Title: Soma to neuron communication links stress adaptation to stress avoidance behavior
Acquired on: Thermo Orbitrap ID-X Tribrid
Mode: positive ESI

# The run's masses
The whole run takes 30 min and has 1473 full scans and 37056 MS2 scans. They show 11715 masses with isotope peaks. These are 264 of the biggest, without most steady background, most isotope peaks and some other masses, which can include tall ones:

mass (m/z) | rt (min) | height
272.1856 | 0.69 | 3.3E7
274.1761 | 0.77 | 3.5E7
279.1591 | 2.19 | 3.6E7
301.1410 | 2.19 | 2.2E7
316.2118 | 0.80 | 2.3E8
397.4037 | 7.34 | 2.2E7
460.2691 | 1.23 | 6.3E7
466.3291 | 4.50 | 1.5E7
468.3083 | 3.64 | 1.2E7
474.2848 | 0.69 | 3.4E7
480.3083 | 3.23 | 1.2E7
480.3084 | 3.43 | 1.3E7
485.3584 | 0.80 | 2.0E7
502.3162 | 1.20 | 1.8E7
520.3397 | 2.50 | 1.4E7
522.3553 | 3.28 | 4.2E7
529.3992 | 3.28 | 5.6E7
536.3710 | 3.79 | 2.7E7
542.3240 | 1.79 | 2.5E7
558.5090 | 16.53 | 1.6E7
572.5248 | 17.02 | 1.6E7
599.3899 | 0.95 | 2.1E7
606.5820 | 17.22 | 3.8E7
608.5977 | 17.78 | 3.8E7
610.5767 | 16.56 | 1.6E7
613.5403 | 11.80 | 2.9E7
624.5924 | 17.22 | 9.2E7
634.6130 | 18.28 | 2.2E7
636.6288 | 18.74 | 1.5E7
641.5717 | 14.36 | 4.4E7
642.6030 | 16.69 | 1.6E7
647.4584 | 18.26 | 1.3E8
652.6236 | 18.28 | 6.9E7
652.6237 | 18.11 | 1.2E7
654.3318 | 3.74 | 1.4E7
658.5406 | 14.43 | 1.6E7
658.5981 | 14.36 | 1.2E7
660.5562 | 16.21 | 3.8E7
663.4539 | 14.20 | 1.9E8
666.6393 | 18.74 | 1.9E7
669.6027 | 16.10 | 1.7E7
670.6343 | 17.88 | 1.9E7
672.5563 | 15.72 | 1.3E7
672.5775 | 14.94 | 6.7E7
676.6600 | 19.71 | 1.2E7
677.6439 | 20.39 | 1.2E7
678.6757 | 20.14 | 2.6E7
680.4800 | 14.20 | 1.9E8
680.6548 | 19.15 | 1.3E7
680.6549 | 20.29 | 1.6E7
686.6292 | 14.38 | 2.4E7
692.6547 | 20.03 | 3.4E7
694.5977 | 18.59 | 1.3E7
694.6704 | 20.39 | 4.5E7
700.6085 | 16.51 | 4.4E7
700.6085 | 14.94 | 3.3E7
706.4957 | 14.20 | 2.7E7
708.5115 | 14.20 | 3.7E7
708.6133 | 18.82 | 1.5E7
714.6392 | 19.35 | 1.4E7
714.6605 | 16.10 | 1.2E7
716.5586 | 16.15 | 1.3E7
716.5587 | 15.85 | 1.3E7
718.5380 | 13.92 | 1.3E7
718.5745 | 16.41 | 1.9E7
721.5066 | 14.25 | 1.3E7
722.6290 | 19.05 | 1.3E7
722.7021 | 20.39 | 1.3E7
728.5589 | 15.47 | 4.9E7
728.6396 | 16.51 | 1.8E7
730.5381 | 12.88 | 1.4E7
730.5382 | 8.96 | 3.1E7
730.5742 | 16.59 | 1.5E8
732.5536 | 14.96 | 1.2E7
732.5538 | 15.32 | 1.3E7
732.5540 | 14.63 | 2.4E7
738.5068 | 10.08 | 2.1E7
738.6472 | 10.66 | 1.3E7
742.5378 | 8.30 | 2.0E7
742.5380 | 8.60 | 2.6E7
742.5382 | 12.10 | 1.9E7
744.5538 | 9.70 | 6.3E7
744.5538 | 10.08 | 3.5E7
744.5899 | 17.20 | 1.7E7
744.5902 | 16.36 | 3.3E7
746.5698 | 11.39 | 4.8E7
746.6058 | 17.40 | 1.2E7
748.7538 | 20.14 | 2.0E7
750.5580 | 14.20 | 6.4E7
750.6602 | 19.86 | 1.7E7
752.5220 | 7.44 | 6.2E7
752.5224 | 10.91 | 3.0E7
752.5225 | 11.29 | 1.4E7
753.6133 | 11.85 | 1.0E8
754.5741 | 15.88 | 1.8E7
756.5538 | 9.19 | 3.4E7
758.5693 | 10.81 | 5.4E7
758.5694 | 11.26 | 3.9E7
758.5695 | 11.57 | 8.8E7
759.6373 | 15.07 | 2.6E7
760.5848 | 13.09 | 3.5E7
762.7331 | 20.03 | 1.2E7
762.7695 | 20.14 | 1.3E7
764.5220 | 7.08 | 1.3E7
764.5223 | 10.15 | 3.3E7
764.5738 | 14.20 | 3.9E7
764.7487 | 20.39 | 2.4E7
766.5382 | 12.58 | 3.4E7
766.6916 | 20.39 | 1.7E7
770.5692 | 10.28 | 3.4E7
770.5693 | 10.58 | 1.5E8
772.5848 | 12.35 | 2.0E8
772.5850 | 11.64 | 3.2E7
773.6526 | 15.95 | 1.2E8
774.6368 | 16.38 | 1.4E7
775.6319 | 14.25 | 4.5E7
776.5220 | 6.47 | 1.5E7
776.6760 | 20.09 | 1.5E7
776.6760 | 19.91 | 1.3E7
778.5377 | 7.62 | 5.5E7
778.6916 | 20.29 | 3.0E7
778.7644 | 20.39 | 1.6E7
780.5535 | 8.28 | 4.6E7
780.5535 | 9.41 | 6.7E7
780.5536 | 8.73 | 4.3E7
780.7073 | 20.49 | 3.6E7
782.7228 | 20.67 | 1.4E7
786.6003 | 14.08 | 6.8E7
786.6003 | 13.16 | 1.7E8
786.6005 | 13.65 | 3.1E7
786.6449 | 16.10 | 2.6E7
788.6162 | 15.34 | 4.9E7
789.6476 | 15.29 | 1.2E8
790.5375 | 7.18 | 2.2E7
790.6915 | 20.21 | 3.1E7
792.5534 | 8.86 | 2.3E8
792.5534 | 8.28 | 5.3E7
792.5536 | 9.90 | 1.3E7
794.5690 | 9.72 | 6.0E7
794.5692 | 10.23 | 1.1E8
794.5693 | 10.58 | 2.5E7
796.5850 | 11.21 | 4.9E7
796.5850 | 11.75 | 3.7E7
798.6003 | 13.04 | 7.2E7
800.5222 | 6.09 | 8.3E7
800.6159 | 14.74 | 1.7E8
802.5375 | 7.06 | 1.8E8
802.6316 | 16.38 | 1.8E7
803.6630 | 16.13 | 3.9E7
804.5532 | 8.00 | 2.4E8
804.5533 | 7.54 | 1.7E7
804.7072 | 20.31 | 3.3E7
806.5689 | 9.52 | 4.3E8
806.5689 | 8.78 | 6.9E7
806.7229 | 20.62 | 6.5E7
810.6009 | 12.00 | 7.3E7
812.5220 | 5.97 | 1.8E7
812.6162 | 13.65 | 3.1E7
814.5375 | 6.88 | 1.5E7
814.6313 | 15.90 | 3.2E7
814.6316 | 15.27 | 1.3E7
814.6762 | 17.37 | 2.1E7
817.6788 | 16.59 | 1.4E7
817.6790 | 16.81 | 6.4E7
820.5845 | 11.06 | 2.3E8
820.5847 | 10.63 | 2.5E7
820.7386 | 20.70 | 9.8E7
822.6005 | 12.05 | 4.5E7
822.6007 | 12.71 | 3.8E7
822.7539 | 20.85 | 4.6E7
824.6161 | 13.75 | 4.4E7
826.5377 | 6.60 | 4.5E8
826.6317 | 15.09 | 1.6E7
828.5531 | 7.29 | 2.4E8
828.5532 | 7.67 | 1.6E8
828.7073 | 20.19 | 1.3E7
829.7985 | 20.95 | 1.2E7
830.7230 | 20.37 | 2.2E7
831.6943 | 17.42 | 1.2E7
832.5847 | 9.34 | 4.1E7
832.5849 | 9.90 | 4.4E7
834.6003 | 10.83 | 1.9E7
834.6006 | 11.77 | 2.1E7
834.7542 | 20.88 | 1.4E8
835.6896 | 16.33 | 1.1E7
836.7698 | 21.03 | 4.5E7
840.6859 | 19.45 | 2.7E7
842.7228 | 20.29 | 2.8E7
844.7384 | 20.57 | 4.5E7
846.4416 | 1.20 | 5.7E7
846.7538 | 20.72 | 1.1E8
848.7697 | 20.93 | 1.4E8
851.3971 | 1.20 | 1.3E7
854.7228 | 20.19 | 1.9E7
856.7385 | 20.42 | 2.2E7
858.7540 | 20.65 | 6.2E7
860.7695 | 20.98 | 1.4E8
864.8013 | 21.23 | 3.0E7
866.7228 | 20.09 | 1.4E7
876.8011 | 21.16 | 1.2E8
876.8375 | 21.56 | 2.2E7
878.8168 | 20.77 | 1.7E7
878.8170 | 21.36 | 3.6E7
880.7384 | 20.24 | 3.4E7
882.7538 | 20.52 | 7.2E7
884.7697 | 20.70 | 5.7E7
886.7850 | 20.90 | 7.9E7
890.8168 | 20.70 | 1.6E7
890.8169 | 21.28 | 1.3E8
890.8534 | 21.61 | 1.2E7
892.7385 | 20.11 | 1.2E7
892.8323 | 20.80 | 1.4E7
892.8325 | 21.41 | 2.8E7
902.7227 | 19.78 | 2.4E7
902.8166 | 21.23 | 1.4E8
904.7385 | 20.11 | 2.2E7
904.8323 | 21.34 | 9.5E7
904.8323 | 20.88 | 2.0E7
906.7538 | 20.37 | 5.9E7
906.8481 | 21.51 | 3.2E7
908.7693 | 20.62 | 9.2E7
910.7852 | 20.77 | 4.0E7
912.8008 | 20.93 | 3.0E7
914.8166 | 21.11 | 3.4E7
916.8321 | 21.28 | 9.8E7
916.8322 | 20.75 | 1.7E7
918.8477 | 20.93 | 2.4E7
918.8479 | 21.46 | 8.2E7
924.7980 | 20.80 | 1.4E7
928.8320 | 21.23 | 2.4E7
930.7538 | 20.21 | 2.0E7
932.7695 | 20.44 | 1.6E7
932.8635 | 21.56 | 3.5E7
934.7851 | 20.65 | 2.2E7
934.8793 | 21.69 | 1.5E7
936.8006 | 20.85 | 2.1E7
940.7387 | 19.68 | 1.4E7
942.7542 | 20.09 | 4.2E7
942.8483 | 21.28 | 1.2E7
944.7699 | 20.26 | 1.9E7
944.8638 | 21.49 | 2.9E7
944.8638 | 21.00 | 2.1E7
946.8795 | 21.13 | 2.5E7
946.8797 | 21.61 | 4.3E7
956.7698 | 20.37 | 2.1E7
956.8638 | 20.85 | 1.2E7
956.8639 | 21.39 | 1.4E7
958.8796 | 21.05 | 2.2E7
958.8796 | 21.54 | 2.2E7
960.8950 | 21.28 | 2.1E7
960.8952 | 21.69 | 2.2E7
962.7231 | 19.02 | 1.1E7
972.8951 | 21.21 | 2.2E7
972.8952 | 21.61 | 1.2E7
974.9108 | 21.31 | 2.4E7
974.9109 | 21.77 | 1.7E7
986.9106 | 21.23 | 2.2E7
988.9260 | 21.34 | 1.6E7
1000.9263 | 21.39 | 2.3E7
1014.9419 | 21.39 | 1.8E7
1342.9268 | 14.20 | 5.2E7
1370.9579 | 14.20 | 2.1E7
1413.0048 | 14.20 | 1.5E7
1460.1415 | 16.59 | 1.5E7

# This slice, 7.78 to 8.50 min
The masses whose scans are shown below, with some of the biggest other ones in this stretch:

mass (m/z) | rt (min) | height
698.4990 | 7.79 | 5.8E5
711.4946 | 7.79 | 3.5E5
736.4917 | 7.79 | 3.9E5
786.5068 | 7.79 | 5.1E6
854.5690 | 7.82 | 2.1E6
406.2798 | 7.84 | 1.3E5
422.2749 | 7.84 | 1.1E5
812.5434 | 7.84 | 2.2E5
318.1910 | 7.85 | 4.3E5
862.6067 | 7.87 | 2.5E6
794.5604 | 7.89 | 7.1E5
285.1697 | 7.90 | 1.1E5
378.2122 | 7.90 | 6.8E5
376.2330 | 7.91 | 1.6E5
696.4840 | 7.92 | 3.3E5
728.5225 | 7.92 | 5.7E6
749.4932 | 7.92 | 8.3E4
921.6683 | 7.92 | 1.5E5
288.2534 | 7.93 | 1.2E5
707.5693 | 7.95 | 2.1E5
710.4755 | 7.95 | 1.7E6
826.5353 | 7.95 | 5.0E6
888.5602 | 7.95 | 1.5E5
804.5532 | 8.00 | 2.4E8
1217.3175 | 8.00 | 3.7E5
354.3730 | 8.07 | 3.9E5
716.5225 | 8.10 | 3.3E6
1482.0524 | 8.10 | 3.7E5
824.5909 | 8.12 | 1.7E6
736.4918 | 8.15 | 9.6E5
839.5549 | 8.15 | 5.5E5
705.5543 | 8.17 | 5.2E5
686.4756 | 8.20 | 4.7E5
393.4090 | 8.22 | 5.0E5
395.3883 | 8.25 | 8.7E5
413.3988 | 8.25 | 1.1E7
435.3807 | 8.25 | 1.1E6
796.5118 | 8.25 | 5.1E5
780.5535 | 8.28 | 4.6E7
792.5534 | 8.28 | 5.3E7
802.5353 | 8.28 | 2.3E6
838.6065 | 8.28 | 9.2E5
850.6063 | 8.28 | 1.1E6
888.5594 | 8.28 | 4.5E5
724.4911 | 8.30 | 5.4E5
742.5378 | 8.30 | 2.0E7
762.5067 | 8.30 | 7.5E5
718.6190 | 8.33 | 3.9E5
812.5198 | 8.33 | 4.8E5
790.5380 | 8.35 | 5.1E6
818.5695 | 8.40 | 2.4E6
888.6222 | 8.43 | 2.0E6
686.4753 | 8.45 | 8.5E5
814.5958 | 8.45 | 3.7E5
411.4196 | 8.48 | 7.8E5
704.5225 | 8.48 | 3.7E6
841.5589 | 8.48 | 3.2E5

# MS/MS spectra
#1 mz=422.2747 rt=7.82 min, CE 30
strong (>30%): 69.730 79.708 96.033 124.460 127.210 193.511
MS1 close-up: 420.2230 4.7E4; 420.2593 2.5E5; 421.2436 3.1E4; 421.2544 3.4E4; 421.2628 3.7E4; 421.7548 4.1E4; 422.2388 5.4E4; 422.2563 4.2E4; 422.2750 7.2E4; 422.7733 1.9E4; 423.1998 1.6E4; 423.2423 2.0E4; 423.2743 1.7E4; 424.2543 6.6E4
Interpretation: Ion formula probably C20H40NO8+. This ion alone may not settle the call. Some main peaks are unassigned, so the spectrum may be mixed. The spectrum may be mixed.

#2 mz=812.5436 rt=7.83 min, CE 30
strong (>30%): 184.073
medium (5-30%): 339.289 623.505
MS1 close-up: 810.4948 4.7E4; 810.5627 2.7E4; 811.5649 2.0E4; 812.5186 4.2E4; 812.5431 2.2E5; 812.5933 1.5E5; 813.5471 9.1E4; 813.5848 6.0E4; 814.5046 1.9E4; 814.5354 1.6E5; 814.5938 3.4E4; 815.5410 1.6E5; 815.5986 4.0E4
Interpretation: Likely the lipid PS 38:4 (C44H78NO10P, [M+H]+).
Peak formulas, by exact mass:
184.073 C5H15NO4P+
339.289 C21H39O3+

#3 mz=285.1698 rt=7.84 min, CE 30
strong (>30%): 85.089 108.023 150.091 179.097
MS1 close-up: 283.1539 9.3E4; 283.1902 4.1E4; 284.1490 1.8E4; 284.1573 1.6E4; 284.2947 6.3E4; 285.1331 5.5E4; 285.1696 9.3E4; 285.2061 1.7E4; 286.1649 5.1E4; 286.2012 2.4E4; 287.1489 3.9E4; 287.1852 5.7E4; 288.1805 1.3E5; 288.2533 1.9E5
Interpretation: Ion formula probably C15H25O5+. This ion alone may not settle the call. Some main peaks are unassigned, so the spectrum may be mixed.

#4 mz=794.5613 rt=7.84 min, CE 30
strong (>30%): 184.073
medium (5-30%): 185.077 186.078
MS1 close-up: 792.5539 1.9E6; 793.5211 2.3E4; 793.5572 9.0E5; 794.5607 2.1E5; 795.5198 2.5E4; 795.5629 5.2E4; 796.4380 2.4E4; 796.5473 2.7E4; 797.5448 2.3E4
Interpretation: Ion formula probably C45H79NO8P+.

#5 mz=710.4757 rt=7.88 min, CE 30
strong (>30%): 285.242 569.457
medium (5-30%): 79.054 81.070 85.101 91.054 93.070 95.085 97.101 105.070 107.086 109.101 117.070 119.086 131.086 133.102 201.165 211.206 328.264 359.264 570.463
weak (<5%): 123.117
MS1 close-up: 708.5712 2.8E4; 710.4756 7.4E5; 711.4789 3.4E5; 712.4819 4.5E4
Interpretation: phosphatidylethanolamine; PE 34:5; C39H68NO8P; [M+H]+.
Peak formulas, by exact mass:
79.054 C6H7+
81.070 C6H9+
85.101 C6H13+
91.054 C7H7+
93.070 C7H9+
95.085 C7H11+
97.101 C7H13+
105.070 C8H9+
107.086 C8H11+
109.101 C8H13+
117.070 C9H9+
119.086 C9H11+
123.117 C9H15+
131.086 C10H11+
133.102 C10H13+
211.206 C14H27O+
285.242 C17H33O3+
328.264 C22H34NO+

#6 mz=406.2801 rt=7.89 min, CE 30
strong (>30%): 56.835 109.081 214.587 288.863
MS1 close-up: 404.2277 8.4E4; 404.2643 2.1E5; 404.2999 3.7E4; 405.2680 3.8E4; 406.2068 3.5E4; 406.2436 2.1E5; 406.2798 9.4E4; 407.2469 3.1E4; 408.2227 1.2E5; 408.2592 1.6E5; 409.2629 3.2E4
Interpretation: Ion formula probably C20H40NO7+. This ion alone may not settle the call. Some main peaks are unassigned, so the spectrum may be mixed. The spectrum may be mixed.

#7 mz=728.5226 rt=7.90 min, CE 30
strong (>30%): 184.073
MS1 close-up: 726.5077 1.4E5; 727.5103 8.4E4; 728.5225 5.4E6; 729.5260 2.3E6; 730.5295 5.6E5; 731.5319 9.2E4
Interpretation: Lipid PC 32:3 (C40H74NO8P, [M+H]+); chains and positions are not fixed.
Peak formulas, by exact mass:
184.073 C5H15NO4P+

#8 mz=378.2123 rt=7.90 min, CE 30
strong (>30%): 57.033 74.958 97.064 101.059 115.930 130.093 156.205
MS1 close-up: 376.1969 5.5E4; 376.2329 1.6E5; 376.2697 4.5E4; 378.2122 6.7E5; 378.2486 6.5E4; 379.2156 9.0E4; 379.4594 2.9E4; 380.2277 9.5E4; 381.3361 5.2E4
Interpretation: Ion formula probably C17H32NO8+. A better scan would help confirm this. Some main peaks are unassigned, so the spectrum may be mixed.

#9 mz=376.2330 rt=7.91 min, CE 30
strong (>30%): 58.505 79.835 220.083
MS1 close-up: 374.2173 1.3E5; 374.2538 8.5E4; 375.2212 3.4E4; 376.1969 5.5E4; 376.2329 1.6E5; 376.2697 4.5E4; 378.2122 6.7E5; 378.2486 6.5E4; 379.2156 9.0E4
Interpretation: Ion formula probably C18H34NO7+. A better scan would help confirm this. Some main peaks are unassigned, so the spectrum may be mixed.

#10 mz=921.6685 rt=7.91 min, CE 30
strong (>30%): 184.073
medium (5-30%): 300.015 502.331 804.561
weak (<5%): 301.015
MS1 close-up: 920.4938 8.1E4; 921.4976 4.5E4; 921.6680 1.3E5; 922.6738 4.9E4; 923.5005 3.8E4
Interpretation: Likely the lipid PC 44:7;O (C52H90NO9P, [M+NH4]+).
Peak formulas, by exact mass:
184.073 C5H15NO4P+
502.331 C33H44NO3+

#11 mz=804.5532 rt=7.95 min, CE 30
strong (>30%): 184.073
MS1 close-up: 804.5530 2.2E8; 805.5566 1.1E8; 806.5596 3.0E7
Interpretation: Lipid PC 38:7 (C46H78NO8P, [M+H]+); chains and positions are not fixed.
Peak formulas, by exact mass:
184.073 C5H15NO4P+

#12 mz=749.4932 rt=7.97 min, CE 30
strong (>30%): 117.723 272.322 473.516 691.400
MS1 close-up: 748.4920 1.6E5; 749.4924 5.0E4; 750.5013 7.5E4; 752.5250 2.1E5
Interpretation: Ion formula probably C42H71NO8P+. What was isolated is the M+1 isotope of that ion.

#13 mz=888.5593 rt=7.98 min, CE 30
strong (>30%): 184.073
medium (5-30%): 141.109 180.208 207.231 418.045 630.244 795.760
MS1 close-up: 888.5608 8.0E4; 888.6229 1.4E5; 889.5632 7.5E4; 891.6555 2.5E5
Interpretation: Ion formula probably C46H83NO13P+. A better scan would help confirm this. The spectrum may be mixed.
Peak formulas, by exact mass:
184.073 C5H15NO4P+

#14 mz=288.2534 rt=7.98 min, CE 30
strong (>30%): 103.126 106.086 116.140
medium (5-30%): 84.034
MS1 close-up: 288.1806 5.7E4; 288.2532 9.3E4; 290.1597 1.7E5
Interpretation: Likely formula C16H33NO3 ([M+H]+, ion C16H34NO3+).
Ranked candidates for C16H33NO3 [M+H]+:
Lauryl diethanolamide, CCCCCCCCCCCC(=O)N(CCO)CCO, p=32%
not listed, p=68%
Peak formulas, by exact mass:
106.086 C4H12NO2+

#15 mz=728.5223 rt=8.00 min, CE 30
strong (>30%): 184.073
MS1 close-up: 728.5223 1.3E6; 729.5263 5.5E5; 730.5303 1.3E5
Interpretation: Likely formula C40H74NO8P ([M+H]+, ion C40H75NO8P+).
Peak formulas, by exact mass:
184.073 C5H15NO4P+

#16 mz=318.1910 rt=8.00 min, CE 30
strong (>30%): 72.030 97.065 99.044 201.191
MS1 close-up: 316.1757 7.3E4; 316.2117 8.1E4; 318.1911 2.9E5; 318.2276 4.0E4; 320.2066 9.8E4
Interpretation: Ion formula probably C15H28NO6+. A better scan would help confirm this.
Peak formulas, by exact mass:
97.065 C6H9O+
99.044 C5H7O2+

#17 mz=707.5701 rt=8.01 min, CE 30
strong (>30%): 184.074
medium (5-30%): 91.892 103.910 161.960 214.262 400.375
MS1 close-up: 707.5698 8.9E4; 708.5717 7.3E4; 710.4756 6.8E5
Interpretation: Tentatively the lipid PC O-30:1 (C38H76NO7P, [M+NH4]+).
Peak formulas, by exact mass:
184.074 C5H15NO4P+

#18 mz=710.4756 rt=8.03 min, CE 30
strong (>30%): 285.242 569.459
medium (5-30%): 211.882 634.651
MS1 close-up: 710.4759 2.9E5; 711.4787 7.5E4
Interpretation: Ion formula probably C39H69NO8P+.

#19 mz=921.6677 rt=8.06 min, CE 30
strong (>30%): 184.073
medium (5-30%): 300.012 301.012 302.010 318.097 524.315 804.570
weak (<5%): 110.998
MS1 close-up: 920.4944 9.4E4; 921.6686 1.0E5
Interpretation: Likely the lipid PC 44:7;O (C52H90NO9P, [M+NH4]+).
Peak formulas, by exact mass:
184.073 C5H15NO4P+
318.097 C16H16NO6+
804.570 C50H79NO5P+

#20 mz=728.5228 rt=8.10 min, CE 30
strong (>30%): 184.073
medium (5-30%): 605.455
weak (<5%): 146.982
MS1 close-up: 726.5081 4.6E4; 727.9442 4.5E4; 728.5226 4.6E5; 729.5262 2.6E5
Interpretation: Lipid PC 32:3 (C40H74NO8P, [M+H]+); chains and positions are not fixed.
Peak formulas, by exact mass:
184.073 C5H15NO4P+
605.455 C33H66O7P+

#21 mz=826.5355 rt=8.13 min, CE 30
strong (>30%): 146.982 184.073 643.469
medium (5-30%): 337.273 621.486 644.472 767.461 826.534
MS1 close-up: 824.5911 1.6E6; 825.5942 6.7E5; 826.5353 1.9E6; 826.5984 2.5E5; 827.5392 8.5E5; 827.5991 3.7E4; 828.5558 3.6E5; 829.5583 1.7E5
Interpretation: Comes out with scan 11, and together they fit one molecule, C46H78NO8P, as [M+H]+ there and [M+Na]+ here. So this ion is probably C46H78NNaO8P+.
Peak formulas, by exact mass:
146.982 C2H5NaO4P+
337.273 C21H37O3+
767.461 C43H69NaO8P+ (C3H9N lost)
826.534 C46H78NNaO8P+ precursor

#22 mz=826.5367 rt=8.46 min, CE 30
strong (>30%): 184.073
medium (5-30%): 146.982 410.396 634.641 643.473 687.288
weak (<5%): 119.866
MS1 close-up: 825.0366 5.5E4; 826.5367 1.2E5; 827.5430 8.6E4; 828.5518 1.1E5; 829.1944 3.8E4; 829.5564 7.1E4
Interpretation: This mass peaks at the same time as that of scan 11, and together they fit one molecule, C46H78NO8P, as [M+H]+ there and [M+Na]+ here. The ion is then C46H78NNaO8P+.
Peak formulas, by exact mass:
146.982 C2H5NaO4P+

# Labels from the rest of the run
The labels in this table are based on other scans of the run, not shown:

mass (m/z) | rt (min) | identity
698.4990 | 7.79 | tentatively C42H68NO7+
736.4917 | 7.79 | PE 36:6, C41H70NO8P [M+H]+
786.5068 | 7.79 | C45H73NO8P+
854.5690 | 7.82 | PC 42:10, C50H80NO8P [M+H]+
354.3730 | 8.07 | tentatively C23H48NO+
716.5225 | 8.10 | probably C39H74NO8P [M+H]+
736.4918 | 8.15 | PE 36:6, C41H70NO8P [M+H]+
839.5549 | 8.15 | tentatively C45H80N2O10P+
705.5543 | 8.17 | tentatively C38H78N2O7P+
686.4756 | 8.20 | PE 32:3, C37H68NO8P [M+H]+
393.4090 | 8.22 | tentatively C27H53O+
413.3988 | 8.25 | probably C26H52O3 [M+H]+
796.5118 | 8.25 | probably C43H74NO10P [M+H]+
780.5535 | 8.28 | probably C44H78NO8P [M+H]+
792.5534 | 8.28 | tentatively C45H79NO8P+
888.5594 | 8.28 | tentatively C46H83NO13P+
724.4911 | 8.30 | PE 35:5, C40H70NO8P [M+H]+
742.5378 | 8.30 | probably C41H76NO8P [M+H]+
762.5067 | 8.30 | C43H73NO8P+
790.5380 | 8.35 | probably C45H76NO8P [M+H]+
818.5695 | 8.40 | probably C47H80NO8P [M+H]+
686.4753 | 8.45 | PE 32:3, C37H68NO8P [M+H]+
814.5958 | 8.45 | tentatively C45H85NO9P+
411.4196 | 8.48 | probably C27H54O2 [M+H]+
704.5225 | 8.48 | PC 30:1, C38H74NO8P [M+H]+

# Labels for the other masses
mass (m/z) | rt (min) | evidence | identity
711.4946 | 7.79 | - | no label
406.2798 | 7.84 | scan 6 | tentatively C20H40NO7+ (the spectrum may be mixed)
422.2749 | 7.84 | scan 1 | tentatively C20H40NO8+ (the spectrum may be mixed)
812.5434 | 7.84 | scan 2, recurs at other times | likely PS 38:4, C44H78NO10P [M+H]+ (perhaps background, or a peak's tail)
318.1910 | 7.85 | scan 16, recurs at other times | tentatively C15H28NO6+ (perhaps background, or a peak's tail)
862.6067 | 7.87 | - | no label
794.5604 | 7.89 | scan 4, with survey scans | probably an isotope peak of 792.5539
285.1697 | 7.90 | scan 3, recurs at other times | tentatively C15H25O5+ (the spectrum may be mixed) (perhaps background, or a peak's tail)
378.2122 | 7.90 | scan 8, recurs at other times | tentatively C17H32NO8+ (the spectrum may be mixed) (perhaps background, or a peak's tail)
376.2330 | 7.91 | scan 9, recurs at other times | tentatively C18H34NO7+ (the spectrum may be mixed) (perhaps background, or a peak's tail)
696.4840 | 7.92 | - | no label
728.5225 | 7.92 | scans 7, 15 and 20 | PC 32:3, C40H74NO8P [M+H]+
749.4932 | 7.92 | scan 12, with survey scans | probably an isotope peak of 748.4915
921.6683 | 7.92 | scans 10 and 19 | likely PC 44:7;O, C52H90NO9P [M+NH4]+
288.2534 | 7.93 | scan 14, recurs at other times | probably C16H33NO3 [M+H]+ (perhaps background, or a peak's tail)
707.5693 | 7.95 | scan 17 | tentatively PC O-30:1, C38H76NO7P [M+NH4]+
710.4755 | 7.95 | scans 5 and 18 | PE 34:5, C39H68NO8P [M+H]+
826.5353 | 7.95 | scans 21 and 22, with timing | probably [M+Na]+ of the molecule that gives 804.5532 (PC 38:7)
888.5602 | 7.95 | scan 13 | tentatively C46H83NO13P+ (the spectrum may be mixed)
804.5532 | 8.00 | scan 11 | PC 38:7, C46H78NO8P [M+H]+
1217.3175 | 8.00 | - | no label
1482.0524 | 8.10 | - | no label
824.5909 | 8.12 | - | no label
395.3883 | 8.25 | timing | probably [M+H-H2O]+ of the molecule that gives 413.3988 (C26H52O3)
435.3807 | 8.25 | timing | probably [M+Na]+ of the molecule that gives 413.3988 (C26H52O3)
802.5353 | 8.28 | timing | probably [M+Na]+ of the molecule that gives 780.5535 (C44H78NO8P)
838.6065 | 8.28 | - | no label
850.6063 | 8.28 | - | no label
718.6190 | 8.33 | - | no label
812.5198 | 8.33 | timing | probably [M+Na]+ of the molecule that gives 790.5380 (C45H76NO8P)
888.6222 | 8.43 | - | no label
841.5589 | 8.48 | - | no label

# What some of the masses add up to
- At 8.00 min, 2 masses probably come from one molecule, PC 38:7 (C46H78NO8P): 804.5532 [M+H]+ and 826.5353 [M+Na]+.
- At 8.25 min, 3 masses probably come from one molecule, C26H52O3: 413.3988 [M+H]+, 435.3807 [M+Na]+ and 395.3883 [M+H-H2O]+.
- At 8.28 min, 2 masses probably come from one molecule, C44H78NO8P: 780.5535 [M+H]+ and 802.5353 [M+Na]+.
- At 8.35 min, 2 masses probably come from one molecule, C45H76NO8P: 790.5380 [M+H]+ and 812.5198 [M+Na]+.